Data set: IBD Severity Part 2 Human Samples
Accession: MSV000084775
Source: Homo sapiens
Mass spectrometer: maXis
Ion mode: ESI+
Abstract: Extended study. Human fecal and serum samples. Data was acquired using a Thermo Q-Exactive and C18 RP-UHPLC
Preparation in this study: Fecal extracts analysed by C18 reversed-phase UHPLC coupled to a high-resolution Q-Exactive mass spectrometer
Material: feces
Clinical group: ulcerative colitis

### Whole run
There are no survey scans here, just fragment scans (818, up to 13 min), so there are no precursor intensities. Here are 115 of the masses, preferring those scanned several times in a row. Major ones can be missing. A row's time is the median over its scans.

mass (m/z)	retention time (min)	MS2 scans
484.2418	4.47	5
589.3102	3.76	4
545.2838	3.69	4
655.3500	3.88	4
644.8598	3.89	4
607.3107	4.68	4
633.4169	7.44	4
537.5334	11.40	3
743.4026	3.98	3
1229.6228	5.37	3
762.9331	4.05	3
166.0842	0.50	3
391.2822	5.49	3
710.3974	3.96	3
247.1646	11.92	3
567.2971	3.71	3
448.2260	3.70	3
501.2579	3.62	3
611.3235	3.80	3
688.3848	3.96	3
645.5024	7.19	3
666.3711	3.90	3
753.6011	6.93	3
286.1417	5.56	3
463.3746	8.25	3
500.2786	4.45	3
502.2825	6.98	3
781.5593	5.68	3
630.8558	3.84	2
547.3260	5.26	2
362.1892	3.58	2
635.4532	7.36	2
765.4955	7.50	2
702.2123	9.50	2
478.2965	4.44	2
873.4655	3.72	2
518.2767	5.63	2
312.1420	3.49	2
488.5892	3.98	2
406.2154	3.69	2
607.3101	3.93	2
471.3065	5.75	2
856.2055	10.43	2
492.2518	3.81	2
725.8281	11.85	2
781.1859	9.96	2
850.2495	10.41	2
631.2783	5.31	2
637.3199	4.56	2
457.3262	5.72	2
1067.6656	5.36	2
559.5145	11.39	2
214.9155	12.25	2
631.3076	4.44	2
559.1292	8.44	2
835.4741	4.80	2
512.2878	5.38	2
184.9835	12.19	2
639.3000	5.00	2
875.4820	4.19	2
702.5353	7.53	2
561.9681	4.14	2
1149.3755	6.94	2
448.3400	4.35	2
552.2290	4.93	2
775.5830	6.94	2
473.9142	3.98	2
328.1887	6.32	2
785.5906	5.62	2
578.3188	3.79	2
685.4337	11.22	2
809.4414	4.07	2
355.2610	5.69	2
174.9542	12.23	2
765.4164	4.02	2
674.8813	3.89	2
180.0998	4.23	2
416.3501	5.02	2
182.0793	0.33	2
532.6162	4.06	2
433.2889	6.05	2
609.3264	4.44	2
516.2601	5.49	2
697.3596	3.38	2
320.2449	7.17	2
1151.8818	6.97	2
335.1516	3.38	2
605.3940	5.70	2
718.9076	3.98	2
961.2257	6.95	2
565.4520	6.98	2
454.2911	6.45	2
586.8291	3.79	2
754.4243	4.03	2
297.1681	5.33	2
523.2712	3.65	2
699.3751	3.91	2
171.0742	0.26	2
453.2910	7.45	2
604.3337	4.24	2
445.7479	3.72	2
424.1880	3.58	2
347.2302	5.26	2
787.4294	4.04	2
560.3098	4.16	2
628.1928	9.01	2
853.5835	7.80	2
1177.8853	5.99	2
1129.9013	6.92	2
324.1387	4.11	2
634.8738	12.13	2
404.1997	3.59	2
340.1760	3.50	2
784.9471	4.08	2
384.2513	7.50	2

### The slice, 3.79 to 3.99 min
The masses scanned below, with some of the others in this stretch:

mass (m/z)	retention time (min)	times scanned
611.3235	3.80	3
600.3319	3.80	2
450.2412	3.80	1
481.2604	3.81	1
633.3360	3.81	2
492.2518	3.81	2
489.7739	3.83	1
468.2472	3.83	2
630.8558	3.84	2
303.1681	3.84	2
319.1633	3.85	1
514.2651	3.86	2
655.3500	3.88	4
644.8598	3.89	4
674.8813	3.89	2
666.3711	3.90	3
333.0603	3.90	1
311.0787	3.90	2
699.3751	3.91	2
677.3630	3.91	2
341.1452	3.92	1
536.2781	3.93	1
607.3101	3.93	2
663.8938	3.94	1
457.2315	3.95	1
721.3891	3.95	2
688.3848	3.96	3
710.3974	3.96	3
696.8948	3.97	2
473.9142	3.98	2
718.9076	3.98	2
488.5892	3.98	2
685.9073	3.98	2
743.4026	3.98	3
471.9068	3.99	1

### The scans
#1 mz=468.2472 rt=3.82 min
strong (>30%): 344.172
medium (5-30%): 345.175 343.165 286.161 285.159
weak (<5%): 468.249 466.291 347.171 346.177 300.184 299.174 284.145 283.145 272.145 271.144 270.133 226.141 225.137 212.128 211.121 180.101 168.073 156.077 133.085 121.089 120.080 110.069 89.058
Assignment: Ion formula probably C26H34N3O5+. A better scan would help confirm this. Confidence 0.74.
Annotated peaks:
343.165 C24H23O2+
468.249 C26H34N3O5+ (precursor)

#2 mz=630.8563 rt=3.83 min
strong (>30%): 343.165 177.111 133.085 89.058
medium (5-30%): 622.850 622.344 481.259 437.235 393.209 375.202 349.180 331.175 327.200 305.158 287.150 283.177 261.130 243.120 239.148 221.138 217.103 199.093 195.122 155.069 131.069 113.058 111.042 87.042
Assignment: Small ions: 89.058 C4H9O2+, 87.042 C4H7O2+. No confident formula. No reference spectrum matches.

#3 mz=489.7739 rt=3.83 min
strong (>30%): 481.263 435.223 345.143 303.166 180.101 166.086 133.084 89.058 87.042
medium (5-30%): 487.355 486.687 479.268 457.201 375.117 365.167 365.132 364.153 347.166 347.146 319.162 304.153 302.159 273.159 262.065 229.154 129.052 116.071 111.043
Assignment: Small ions: 89.058 C4H9O2+, 87.042 C4H7O2+. No confident formula. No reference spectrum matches.

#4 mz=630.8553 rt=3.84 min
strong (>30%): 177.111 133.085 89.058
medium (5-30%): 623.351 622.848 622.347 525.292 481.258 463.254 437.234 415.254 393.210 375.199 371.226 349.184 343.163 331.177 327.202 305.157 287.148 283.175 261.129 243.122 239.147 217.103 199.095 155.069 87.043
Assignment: Small ions: 89.058 C4H9O2+, 87.043 C4H7O2+. No confident formula. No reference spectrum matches.

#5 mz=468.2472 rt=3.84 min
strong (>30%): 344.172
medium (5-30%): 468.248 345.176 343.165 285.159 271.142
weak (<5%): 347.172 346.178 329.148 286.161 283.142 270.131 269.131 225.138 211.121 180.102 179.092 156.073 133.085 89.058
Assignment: Ion formula probably C26H34N3O5+. A better scan would help confirm this. Confidence 0.72.
Annotated peaks:
271.142 C16H19N2O2+
343.165 C24H23O2+
468.248 C26H34N3O5+ (precursor)

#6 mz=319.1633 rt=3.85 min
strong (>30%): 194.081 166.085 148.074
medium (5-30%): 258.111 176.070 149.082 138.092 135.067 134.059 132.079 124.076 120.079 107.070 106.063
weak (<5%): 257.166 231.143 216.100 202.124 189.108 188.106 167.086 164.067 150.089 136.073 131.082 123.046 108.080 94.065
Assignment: Ion C17H23N2O4+, likely [M+H]+ of C17H22N2O4; structure open. Confidence 0.85.
Annotated peaks:
106.063 C7H8N+
107.070 C4H11O3+
120.079 C8H10N+
124.076 C7H10NO+
132.079 C9H10N+
134.059 C8H8NO+
135.067 C8H9NO+•
148.074 C9H10NO+
149.082 C9H11NO+•
150.089 C9H12NO+
166.085 C9H12NO2+
176.070 C10H10NO2+
188.106 C12H14NO+
216.100 C13H14NO2+
258.111 C15H16NO3+

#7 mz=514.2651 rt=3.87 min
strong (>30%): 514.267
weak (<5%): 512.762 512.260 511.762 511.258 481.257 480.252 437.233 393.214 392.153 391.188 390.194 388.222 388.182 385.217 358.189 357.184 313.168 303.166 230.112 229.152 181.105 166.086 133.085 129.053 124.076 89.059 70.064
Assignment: Small ions: 89.059 C4H9O2+, 70.064 C4H8N+. No confident formula. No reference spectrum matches.

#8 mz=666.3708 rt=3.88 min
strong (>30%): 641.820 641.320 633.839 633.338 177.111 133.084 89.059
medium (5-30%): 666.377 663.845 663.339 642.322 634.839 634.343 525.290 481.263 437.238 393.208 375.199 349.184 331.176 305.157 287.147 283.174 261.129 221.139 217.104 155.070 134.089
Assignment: Small ions: 89.059 C4H9O2+. No confident formula. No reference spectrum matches.

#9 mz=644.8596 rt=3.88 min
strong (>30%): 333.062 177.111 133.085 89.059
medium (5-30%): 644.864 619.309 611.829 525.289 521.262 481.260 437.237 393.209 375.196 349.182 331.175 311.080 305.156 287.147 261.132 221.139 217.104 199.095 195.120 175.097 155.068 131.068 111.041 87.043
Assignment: Small ions: 89.059 C4H9O2+, 87.043 C4H7O2+. No confident formula. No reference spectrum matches.

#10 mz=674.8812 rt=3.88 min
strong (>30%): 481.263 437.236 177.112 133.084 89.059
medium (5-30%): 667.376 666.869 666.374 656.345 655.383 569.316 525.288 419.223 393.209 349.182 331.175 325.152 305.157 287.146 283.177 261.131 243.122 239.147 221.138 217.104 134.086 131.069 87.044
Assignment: Small ions: 89.059 C4H9O2+, 87.044 C4H7O2+. No confident formula. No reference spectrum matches.

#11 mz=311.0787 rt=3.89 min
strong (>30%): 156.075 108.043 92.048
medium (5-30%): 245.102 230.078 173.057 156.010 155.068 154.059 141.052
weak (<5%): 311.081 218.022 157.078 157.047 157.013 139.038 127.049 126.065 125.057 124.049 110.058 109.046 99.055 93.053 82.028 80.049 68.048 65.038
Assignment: Sulfadimethoxine, C12H14N4O4S, [M+H]+, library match (level 2). SMILES COc1cc(NS(=O)(=O)c2ccc(N)cc2)nc(OC)n1 Regioisomers cannot be ruled out by MS2. Compound class: Benzenoids > Benzene and substituted derivatives.
Annotated peaks:
65.038 C5H5+
68.048 C4H6N+
92.048 C6H6N+
99.055 C4H7N2O+
108.043 C6H6NO+
124.049 C5H6N3O+
126.065 C5H8N3O+
127.049 C5H7N2O2+
141.052 C5H7N3O2+•
154.059 C6H8N3O2+
156.010 C6H6NO2S+
156.075 C6H10N3O2+
218.022 C6H8N3O4S+
245.102 C12H13N4O2+
311.081 C12H15N4O4S+ (precursor)

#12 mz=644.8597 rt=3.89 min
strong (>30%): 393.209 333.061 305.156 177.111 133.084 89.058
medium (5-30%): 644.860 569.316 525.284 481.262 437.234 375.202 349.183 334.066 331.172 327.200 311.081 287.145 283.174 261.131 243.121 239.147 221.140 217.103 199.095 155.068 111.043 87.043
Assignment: Small ions: 89.058 C4H9O2+, 87.043 C4H7O2+. No confident formula. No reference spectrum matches.

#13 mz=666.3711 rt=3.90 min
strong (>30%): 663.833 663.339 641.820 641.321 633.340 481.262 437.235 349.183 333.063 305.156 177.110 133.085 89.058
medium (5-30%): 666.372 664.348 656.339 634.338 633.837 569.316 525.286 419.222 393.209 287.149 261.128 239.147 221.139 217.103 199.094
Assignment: Small ions: 89.058 C4H9O2+. No confident formula. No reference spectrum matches.

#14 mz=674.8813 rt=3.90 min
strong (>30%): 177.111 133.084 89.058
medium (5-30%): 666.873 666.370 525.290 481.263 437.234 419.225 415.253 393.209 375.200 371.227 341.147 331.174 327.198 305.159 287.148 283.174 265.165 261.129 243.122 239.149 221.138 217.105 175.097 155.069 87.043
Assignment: Small ions: 89.058 C4H9O2+, 87.043 C4H7O2+. No confident formula. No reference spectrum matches.

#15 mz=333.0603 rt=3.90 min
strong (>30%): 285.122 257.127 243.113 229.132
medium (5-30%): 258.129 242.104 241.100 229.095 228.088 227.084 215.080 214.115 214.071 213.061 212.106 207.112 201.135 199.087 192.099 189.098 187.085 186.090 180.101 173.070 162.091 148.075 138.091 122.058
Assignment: Elutes with scan 11, and the two masses fit one molecule, C12H14N4O4S, as [M+H]+ there and [M+Na]+ here. That would make the ion C12H14N4NaO4S+.

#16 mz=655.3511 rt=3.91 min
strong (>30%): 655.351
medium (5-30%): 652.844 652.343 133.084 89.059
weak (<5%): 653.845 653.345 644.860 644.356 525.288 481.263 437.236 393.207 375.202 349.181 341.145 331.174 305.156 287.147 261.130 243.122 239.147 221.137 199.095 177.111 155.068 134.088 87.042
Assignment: Small ions: 89.059 C4H9O2+, 87.042 C4H7O2+. No confident formula. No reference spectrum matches.

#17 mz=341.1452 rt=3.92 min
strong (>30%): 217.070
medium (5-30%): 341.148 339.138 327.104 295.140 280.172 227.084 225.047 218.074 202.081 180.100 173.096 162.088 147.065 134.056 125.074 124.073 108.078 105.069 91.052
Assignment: Appears at about the same time as scan 6, and together they fit one molecule, C17H22N2O4, as [M+H]+ there and [M+Na]+ here. That would make the ion C17H22N2NaO4+.
Annotated peaks:
105.069 C8H9+
108.078 C5H11NNa+
134.056 C6H9NNaO+
147.065 C6H11O4+
162.088 C8H13NNaO+
173.096 C12H13O+
180.100 C10H14NO2+
202.081 C10H13NNaO2+
295.140 C16H20N2NaO2+

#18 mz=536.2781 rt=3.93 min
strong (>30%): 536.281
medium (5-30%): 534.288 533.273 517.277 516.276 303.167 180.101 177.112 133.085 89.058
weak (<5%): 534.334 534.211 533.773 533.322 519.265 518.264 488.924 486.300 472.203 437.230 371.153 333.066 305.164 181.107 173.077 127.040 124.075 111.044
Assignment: Small ions: 111.044 C6H7O2+, 89.058 C4H9O2+. No confident formula. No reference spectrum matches.

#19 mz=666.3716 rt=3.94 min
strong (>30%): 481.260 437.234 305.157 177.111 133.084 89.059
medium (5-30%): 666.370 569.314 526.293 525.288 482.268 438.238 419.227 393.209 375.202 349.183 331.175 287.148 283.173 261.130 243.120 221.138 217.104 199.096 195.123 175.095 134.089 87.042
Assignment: Small ions: 89.059 C4H9O2+, 87.042 C4H7O2+. No confident formula. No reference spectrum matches.

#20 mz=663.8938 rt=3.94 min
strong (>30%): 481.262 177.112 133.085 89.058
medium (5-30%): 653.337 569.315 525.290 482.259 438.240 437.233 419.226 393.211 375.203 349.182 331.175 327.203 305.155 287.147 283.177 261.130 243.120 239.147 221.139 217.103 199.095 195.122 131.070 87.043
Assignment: Small ions: 131.070 C6H11O3+, 89.058 C4H9O2+, 87.043 C4H7O2+. No confident formula. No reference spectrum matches.

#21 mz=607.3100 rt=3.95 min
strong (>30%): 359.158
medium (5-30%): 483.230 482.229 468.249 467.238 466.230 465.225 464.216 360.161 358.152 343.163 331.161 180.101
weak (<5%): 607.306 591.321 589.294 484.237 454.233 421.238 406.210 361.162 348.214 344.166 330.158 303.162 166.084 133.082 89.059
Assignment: Ion formula probably C33H43N4O7+. Confidence 0.69. Likely class: Tetrapyrroles and derivatives.
Annotated peaks:
180.101 C10H14NO2+
331.161 C18H23N2O4+
343.163 C19H23N2O4+
348.214 C20H30NO4+
358.152 C22H20N3O2+
467.238 C28H35O6+
468.249 C31H34NO3+
482.229 C31H32NO4+
589.294 C33H41N4O6+
607.306 C33H43N4O7+ (precursor)

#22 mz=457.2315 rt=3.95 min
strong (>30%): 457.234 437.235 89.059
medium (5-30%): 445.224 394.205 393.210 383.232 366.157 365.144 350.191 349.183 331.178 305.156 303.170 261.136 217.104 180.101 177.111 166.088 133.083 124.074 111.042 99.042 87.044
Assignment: Losses from the precursor: C2H2O3 to 383.232. Small ions: 89.059 C4H9O2+, 87.044 C4H7O2+. No confident formula. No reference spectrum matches.

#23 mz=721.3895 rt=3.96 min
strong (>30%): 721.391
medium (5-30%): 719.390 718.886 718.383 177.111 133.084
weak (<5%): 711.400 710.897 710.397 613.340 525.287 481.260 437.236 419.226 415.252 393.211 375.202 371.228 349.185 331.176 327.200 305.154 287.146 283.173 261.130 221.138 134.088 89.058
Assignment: Small ions: 89.058 C4H9O2+. No confident formula. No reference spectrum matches.

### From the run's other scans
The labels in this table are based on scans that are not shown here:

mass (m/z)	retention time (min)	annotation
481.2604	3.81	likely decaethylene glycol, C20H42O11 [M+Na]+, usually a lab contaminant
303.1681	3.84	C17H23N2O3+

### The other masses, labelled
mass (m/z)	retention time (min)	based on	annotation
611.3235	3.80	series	likely an ethoxylated polymer, in a series 44.026 Da apart in neutral mass
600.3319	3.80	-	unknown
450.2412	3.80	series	likely an ethoxylated polymer, in a series 44.026 Da apart in neutral mass
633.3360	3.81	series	likely an ethoxylated polymer, in a series 44.026 Da apart in neutral mass
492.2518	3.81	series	likely an ethoxylated polymer, in a series 44.026 Da apart in neutral mass
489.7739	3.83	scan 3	unknown
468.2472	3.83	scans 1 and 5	tentatively C26H34N3O5+
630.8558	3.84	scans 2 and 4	unknown
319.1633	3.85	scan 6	probably C17H22N2O4 [M+H]+
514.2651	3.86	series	likely an ethoxylated polymer, in a series 44.026 Da apart in neutral mass
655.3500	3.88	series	likely an ethoxylated polymer, in a series 44.026 Da apart in neutral mass
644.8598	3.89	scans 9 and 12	unknown
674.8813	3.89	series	likely an ethoxylated polymer, in a series 44.026 Da apart in neutral mass
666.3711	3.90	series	likely an ethoxylated polymer, in a series 44.026 Da apart in neutral mass
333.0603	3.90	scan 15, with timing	probably [M+Na]+ of the molecule that gives 311.0787 (putatively Sulfadimethoxine), often an added standard
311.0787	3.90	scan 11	putatively Sulfadimethoxine, C12H14N4O4S [M+H]+, often an added standard
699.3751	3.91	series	likely an ethoxylated polymer, in a series 44.026 Da apart in neutral mass
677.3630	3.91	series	likely an ethoxylated polymer, in a series 44.026 Da apart in neutral mass
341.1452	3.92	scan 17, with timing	probably [M+Na]+ of the molecule that gives 319.1633 (C17H22N2O4)
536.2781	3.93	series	likely an ethoxylated polymer, in a series 44.026 Da apart in neutral mass
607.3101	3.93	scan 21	tentatively C33H43N4O7+
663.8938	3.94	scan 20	unknown
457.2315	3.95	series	likely an ethoxylated polymer, in a series 44.026 Da apart in neutral mass
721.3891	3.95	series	likely an ethoxylated polymer, in a series 44.026 Da apart in neutral mass
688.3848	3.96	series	likely an ethoxylated polymer, in a series 44.026 Da apart in neutral mass
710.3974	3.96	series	likely an ethoxylated polymer, in a series 44.026 Da apart in neutral mass
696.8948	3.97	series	likely an ethoxylated polymer, in a series 44.026 Da apart in neutral mass
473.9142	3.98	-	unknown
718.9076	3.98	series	likely an ethoxylated polymer, in a series 44.026 Da apart in neutral mass
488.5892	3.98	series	likely an ethoxylated polymer, in a series 44.026 Da apart in neutral mass
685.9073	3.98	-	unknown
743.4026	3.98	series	likely an ethoxylated polymer, in a series 44.026 Da apart in neutral mass
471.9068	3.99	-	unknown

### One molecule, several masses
- At 3.85 min, 2 masses probably come from one molecule, C17H22N2O4: 319.1633 [M+H]+ and 341.1452 [M+Na]+.
- At 3.90 min, 2 masses probably come from one molecule, putatively Sulfadimethoxine (C12H14N4O4S), often an added standard: 311.0787 [M+H]+ and 333.0603 [M+Na]+.